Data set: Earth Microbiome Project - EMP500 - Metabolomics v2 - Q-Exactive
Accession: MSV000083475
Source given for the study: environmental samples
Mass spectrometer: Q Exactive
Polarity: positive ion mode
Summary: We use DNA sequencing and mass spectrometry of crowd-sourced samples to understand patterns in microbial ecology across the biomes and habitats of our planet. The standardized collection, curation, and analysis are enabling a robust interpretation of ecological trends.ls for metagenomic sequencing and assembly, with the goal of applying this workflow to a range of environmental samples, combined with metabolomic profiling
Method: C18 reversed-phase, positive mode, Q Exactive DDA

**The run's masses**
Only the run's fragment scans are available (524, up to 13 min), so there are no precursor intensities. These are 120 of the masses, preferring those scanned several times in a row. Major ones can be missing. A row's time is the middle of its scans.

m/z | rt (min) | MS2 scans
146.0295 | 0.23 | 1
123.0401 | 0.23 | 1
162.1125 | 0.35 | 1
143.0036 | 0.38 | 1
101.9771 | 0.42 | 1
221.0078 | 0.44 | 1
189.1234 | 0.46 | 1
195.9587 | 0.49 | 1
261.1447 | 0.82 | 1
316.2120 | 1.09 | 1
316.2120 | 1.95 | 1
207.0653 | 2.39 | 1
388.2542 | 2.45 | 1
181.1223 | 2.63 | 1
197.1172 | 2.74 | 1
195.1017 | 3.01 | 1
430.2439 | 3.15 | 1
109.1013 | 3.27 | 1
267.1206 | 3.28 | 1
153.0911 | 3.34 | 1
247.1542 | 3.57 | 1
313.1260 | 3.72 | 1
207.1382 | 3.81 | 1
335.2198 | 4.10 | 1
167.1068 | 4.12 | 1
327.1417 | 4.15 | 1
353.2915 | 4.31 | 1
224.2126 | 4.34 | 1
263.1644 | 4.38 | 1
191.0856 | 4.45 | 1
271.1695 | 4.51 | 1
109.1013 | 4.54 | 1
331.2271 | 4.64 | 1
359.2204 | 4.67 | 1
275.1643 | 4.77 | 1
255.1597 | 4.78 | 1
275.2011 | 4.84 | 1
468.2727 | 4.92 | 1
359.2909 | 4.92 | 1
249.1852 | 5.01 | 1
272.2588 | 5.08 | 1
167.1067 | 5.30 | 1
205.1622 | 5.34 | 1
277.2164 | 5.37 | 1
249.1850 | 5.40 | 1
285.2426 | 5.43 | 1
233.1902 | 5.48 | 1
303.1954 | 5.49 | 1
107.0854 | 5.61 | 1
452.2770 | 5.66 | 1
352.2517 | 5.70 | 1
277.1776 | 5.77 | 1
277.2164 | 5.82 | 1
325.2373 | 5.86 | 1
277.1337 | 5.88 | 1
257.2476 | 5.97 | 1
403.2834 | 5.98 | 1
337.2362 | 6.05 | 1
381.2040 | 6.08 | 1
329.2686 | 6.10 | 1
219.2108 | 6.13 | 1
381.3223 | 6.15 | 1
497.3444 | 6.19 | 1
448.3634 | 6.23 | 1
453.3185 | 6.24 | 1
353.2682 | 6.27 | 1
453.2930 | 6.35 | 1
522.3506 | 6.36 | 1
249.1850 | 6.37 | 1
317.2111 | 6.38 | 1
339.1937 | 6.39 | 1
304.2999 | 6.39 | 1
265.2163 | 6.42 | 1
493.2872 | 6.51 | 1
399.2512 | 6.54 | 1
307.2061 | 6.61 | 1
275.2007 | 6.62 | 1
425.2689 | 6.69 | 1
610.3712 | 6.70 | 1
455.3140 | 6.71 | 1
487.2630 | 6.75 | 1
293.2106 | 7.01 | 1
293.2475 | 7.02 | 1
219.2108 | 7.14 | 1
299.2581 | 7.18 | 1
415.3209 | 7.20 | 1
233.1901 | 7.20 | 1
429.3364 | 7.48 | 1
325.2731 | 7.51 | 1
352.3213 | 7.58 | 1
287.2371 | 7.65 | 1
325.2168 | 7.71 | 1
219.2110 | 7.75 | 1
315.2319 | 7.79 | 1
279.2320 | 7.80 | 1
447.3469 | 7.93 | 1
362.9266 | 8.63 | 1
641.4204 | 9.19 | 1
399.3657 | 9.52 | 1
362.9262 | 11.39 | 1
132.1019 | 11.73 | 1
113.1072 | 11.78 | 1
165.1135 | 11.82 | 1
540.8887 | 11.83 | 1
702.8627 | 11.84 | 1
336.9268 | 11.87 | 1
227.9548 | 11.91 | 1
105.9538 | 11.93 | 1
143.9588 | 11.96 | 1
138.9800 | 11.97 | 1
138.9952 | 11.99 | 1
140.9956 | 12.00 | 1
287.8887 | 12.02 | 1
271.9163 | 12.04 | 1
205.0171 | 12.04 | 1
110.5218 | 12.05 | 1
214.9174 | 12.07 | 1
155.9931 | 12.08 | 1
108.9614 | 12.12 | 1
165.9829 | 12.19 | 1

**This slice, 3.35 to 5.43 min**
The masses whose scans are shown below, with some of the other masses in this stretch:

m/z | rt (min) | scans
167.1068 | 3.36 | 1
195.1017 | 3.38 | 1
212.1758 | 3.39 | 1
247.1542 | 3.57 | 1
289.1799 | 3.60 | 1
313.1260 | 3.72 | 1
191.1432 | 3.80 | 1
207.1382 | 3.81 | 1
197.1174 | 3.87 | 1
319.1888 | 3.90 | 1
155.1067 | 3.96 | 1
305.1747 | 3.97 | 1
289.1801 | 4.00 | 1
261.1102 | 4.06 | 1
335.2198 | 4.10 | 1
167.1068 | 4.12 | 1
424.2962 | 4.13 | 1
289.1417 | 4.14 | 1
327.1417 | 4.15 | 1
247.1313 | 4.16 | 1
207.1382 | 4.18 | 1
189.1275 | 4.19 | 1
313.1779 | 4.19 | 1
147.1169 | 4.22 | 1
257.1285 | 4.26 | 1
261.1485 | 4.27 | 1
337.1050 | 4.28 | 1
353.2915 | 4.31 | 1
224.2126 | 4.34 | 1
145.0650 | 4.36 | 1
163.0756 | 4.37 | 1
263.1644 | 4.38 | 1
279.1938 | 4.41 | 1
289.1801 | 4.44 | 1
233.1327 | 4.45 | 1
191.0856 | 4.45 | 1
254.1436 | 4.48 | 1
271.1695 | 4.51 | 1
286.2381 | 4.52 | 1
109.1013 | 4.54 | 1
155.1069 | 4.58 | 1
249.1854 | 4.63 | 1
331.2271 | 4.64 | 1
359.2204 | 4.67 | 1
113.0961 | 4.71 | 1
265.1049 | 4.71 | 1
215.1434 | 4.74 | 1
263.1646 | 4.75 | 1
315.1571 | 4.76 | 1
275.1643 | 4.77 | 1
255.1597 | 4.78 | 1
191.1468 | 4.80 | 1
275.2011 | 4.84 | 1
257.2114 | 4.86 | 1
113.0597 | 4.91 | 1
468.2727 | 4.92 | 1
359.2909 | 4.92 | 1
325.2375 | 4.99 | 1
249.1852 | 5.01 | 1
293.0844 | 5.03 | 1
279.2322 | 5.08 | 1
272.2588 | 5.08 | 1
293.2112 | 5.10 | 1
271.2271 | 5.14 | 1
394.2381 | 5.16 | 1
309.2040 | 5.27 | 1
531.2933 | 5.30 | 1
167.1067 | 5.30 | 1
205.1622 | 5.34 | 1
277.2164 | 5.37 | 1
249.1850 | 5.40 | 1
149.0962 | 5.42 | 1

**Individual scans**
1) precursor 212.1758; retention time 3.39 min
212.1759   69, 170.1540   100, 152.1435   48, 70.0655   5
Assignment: Likely formula C11H21N3O ([M+H]+, ion C11H22N3O+).

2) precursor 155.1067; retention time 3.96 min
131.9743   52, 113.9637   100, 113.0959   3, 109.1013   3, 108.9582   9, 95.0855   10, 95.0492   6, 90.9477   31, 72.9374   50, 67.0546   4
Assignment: Likely formula C9H14O2 ([M+H]+, ion C9H15O2+). Some main peaks are unassigned, so the spectrum may be mixed.

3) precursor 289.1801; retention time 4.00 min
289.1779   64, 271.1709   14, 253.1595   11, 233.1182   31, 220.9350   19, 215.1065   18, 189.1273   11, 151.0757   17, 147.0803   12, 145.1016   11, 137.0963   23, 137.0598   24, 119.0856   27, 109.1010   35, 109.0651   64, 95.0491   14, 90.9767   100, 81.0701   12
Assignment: Precursor loses 2 H2O to 253.1595, C4H8 to 233.1182. By mass alone: 137.0963 C9H13O+, 137.0598 C8H9O2+, 119.0856 C9H11+, 109.1010 C8H13+, 109.0651 C7H9O+.

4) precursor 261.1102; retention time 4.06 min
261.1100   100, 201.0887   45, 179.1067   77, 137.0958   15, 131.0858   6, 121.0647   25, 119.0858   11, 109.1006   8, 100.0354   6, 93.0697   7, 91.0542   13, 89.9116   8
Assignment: Likely formula C13H18O4 ([M+Na]+, ion C13H18NaO4+).

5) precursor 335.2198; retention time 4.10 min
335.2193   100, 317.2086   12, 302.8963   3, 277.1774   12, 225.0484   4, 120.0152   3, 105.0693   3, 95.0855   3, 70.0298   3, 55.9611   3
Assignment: Best ion formula, uncertain: C18H32NaO4+.
Chance of each structure for C18H32O4 [M+Na]+: CC(C)=CCCC(C)(O)C1CCC(C)(C2COC(C)(C)O2)O1 (0.11); not listed (0.89)

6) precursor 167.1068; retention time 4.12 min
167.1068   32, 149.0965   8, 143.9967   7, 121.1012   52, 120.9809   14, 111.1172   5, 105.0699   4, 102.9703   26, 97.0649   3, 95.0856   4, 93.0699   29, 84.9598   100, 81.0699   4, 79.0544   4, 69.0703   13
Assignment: The ion is C10H15O2+. Some main peaks are unassigned, so the spectrum may be mixed.

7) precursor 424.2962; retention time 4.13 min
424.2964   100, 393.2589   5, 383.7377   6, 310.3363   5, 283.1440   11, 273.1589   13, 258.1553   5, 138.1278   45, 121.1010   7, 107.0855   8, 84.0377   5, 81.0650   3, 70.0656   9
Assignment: Best ion formula, uncertain: C26H38N3O2+.

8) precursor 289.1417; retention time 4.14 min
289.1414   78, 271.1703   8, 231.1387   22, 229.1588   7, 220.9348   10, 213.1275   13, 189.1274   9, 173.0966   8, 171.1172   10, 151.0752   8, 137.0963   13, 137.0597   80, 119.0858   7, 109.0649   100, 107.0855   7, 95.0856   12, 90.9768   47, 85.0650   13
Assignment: Likely formula C15H22O4 ([M+Na]+, ion C15H22NaO4+). A better scan would help confirm this.

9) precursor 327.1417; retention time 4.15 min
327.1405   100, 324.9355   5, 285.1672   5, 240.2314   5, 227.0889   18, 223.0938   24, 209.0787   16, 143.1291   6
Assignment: Likely formula C14H24O7 ([M+Na]+, ion C14H24NaO7+).

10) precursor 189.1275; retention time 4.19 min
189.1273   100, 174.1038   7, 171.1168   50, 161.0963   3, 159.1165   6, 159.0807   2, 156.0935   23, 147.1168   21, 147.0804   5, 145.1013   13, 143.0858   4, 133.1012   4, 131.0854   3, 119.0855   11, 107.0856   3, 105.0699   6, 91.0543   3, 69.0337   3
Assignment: The ion is C13H17O+.

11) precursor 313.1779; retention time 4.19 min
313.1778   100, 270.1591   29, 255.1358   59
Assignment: The ion is C18H26NaO3+. Another ion of the same compound would help confirm this.

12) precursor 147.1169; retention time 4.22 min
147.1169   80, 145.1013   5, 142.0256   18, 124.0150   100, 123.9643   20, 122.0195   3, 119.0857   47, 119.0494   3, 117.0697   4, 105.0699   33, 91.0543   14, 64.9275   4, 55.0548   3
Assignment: The ion is C11H15+. A better scan would help confirm this.

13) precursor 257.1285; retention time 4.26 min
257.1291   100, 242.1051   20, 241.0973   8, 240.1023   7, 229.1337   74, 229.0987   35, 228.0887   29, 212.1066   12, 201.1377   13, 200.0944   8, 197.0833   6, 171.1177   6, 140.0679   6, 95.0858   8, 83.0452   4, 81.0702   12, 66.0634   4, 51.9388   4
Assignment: The ion is C15H17N2O2+.

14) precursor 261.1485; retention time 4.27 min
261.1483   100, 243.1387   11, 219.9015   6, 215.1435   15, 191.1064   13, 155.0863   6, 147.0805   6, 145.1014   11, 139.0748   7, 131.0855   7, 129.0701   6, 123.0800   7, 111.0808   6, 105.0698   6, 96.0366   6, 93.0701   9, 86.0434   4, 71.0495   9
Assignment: The ion is C16H21O3+.

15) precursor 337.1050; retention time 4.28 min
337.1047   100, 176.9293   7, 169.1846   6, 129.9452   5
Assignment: Best ion formula, uncertain: C18H18NaO5+. A better scan would help confirm this.

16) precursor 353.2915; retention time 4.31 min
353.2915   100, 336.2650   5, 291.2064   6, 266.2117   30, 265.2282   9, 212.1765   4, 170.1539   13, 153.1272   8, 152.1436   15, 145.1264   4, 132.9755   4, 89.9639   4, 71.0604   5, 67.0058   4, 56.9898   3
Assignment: The ion is C19H37N4O2+.

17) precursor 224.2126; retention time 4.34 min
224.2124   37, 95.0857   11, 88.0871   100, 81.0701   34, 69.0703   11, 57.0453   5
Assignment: Likely formula C13H25N3 ([M+H]+, ion C13H26N3+).

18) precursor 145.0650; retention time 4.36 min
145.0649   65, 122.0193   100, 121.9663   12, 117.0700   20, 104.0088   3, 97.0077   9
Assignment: The ion is C10H9O+. A better scan would help confirm this. Some main peaks are unassigned, so the spectrum may be mixed.

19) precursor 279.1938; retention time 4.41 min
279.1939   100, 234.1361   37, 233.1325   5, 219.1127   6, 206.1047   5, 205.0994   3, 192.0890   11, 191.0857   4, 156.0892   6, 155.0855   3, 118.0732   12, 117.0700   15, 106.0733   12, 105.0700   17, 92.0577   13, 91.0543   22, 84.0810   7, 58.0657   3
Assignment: The ion is C20H24N+. What was isolated is the M+1 isotope of that ion.

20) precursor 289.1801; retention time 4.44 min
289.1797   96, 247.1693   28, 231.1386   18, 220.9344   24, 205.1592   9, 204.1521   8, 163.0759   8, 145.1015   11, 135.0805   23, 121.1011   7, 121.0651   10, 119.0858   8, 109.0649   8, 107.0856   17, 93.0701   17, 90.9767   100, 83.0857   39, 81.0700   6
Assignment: The ion is C18H25O3+.

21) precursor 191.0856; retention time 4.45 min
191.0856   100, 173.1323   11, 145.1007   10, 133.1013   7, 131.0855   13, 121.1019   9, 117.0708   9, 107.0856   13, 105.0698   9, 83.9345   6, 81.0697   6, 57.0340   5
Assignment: The ion is C15H11+. May be an in-source fragment.

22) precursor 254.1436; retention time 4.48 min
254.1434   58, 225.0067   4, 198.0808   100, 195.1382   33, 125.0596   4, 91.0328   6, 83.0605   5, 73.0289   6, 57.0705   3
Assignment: [M+H]+ of C11H19N5S; probably Irgarol, CSc1nc(NC2CC2)nc(NC(C)(C)C)n1 or a near isomer. Likely class: Triazines.
Chance of each structure for C11H19N5S [M+H]+: Irgarol, CSc1nc(NC2CC2)nc(NC(C)(C)C)n1 (0.25); C=CCNc1nc(NC(C)(C)C)nc(SC)n1 (in silico) (0.06); not listed (0.69)

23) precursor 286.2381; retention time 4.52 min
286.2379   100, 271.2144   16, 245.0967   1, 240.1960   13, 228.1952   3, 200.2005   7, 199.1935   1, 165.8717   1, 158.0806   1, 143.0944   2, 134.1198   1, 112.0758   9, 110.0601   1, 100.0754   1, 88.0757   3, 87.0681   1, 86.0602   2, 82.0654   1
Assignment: Best ion formula, uncertain: C16H32NO3+.

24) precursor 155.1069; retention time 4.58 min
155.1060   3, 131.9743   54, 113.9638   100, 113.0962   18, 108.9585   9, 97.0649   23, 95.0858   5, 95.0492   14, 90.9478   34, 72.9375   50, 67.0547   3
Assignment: Likely formula C9H14O2 ([M+H]+, ion C9H15O2+). Some main peaks are unassigned, so the spectrum may be mixed.

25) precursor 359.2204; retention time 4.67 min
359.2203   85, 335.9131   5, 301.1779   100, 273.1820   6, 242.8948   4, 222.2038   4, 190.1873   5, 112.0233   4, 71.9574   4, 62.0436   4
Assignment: Best ion formula, uncertain: C20H32NaO4+. Another ion of the same compound would help confirm this.

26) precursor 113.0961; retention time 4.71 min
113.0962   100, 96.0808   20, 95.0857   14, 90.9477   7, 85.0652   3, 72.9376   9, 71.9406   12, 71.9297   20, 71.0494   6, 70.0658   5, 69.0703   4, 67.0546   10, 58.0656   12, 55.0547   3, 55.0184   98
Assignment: Likely formula C7H12O ([M+H]+, ion C7H13O+).
Chance of each structure for C7H12O [M+H]+: 1-Hepten-3-one, C=CC(=O)CCCC (0.13); 2-methyl-2-prop-2-enylcyclopropan-1-ol, C=CCC1(C)CC1O (0.05); 6-methyl-1-oxaspiro[3.3]heptane, CC1CC2(CCO2)C1 (0.05); not listed (0.77)

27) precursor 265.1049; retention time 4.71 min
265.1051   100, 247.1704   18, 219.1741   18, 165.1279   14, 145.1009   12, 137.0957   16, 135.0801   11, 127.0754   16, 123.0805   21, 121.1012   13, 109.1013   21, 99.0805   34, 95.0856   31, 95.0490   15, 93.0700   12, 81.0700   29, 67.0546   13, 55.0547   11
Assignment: Likely formula C12H18O5 ([M+Na]+, ion C12H18NaO5+). A better scan would help confirm this.

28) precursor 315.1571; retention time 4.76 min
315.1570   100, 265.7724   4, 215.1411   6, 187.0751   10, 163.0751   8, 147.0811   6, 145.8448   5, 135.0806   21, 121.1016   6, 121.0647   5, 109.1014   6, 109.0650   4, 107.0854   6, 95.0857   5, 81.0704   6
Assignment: The ion is C17H24NaO4+. Another ion of the same compound would help confirm this.

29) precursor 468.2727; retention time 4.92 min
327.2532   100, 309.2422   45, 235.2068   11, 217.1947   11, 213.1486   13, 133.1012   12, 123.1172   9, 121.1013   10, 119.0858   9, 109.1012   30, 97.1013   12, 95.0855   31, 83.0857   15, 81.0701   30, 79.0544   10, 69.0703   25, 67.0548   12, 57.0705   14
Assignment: The ion is C21H43NO8P+.

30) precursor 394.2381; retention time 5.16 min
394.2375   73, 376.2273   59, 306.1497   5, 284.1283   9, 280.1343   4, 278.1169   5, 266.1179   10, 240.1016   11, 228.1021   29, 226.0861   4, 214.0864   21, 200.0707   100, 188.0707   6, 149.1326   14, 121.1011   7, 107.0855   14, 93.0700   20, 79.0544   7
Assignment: The ion is C25H32NO3+.

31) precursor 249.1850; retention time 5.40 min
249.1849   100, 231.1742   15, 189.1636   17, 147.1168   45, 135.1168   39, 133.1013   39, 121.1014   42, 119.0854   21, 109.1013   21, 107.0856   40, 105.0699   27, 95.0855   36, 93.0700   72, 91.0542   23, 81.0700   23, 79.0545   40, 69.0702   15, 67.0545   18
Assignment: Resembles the [M+H-H2O]+ spectrum of FA 18:3;O (m/z 277.2162); the precursor differs by -C2H4. 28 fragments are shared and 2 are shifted. That gives C16H25O2+. The scaffold is a hypothesis.

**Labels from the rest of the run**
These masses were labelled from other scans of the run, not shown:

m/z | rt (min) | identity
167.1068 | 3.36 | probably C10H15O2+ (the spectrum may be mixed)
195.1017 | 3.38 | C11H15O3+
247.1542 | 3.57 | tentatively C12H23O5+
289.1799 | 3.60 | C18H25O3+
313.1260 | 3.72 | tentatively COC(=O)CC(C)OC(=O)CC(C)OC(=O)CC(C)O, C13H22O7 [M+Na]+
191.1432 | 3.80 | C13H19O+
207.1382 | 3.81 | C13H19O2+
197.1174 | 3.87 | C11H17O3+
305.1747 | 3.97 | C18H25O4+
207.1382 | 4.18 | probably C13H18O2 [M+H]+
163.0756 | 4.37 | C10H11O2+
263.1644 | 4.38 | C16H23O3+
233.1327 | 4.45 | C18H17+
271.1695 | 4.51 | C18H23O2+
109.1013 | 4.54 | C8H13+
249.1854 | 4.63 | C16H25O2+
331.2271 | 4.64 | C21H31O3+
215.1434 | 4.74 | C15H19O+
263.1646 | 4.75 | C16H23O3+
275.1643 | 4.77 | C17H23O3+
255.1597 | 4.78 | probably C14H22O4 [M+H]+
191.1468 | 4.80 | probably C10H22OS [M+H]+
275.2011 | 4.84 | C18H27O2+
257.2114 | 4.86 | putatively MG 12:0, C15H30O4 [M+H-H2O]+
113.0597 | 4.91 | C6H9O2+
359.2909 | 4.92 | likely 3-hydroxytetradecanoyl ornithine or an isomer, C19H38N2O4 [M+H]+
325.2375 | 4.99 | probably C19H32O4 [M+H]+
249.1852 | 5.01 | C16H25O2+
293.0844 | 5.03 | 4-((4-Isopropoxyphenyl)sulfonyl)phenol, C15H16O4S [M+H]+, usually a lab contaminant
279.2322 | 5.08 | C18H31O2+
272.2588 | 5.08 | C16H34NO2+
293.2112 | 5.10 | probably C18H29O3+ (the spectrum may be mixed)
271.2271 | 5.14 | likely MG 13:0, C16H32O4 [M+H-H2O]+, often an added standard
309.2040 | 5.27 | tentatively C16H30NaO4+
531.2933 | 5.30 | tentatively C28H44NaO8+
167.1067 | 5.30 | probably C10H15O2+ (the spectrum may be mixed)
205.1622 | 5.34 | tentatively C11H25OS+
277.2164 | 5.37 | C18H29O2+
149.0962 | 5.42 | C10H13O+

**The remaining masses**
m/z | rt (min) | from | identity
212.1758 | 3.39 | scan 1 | probably C11H21N3O [M+H]+
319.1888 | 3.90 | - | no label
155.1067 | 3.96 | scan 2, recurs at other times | probably C9H14O2 [M+H]+ (the spectrum may be mixed) (perhaps background, or a peak's tail)
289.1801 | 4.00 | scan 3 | no label
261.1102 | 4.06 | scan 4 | probably C13H18O4 [M+Na]+
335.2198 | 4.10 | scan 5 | tentatively C18H32NaO4+
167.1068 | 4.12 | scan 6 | probably C10H15O2+ (the spectrum may be mixed)
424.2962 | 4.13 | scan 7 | tentatively C26H38N3O2+
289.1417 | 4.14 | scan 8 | probably C15H22O4 [M+Na]+
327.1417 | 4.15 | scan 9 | probably C14H24O7 [M+Na]+
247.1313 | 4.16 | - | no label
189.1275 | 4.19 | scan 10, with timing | probably [M+H-H2O]+ of the molecule that gives 207.1382 (C13H18O2)
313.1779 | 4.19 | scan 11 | probably C18H26NaO3+
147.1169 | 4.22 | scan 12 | probably C11H15+
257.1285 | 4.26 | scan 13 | C15H17N2O2+
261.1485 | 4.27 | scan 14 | C16H21O3+
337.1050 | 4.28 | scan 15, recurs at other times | tentatively C18H18NaO5+ (perhaps background, or a peak's tail)
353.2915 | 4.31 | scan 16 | C19H37N4O2+
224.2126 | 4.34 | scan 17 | probably C13H25N3 [M+H]+
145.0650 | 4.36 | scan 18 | probably C10H9O+ (the spectrum may be mixed)
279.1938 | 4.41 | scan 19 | perhaps an isotope peak of C20H24N+
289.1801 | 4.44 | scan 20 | C18H25O3+
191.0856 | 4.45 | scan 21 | probably C15H11+
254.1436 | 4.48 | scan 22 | likely Irgarol or an isomer, C11H19N5S [M+H]+
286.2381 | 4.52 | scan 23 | tentatively C16H32NO3+
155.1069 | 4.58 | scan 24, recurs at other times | probably C9H14O2 [M+H]+ (the spectrum may be mixed) (perhaps background, or a peak's tail)
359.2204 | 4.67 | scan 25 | tentatively C20H32NaO4+
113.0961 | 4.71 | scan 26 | probably C7H12O [M+H]+
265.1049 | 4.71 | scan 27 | probably C12H18O5 [M+Na]+
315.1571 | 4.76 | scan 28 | probably C17H24NaO4+
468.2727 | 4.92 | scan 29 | C21H43NO8P+
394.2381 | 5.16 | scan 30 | C25H32NO3+
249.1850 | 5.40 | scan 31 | C16H25O2+

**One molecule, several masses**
- At 4.18 min, 2 masses probably come from one molecule, C13H18O2: 207.1382 [M+H]+ and 189.1275 [M+H-H2O]+.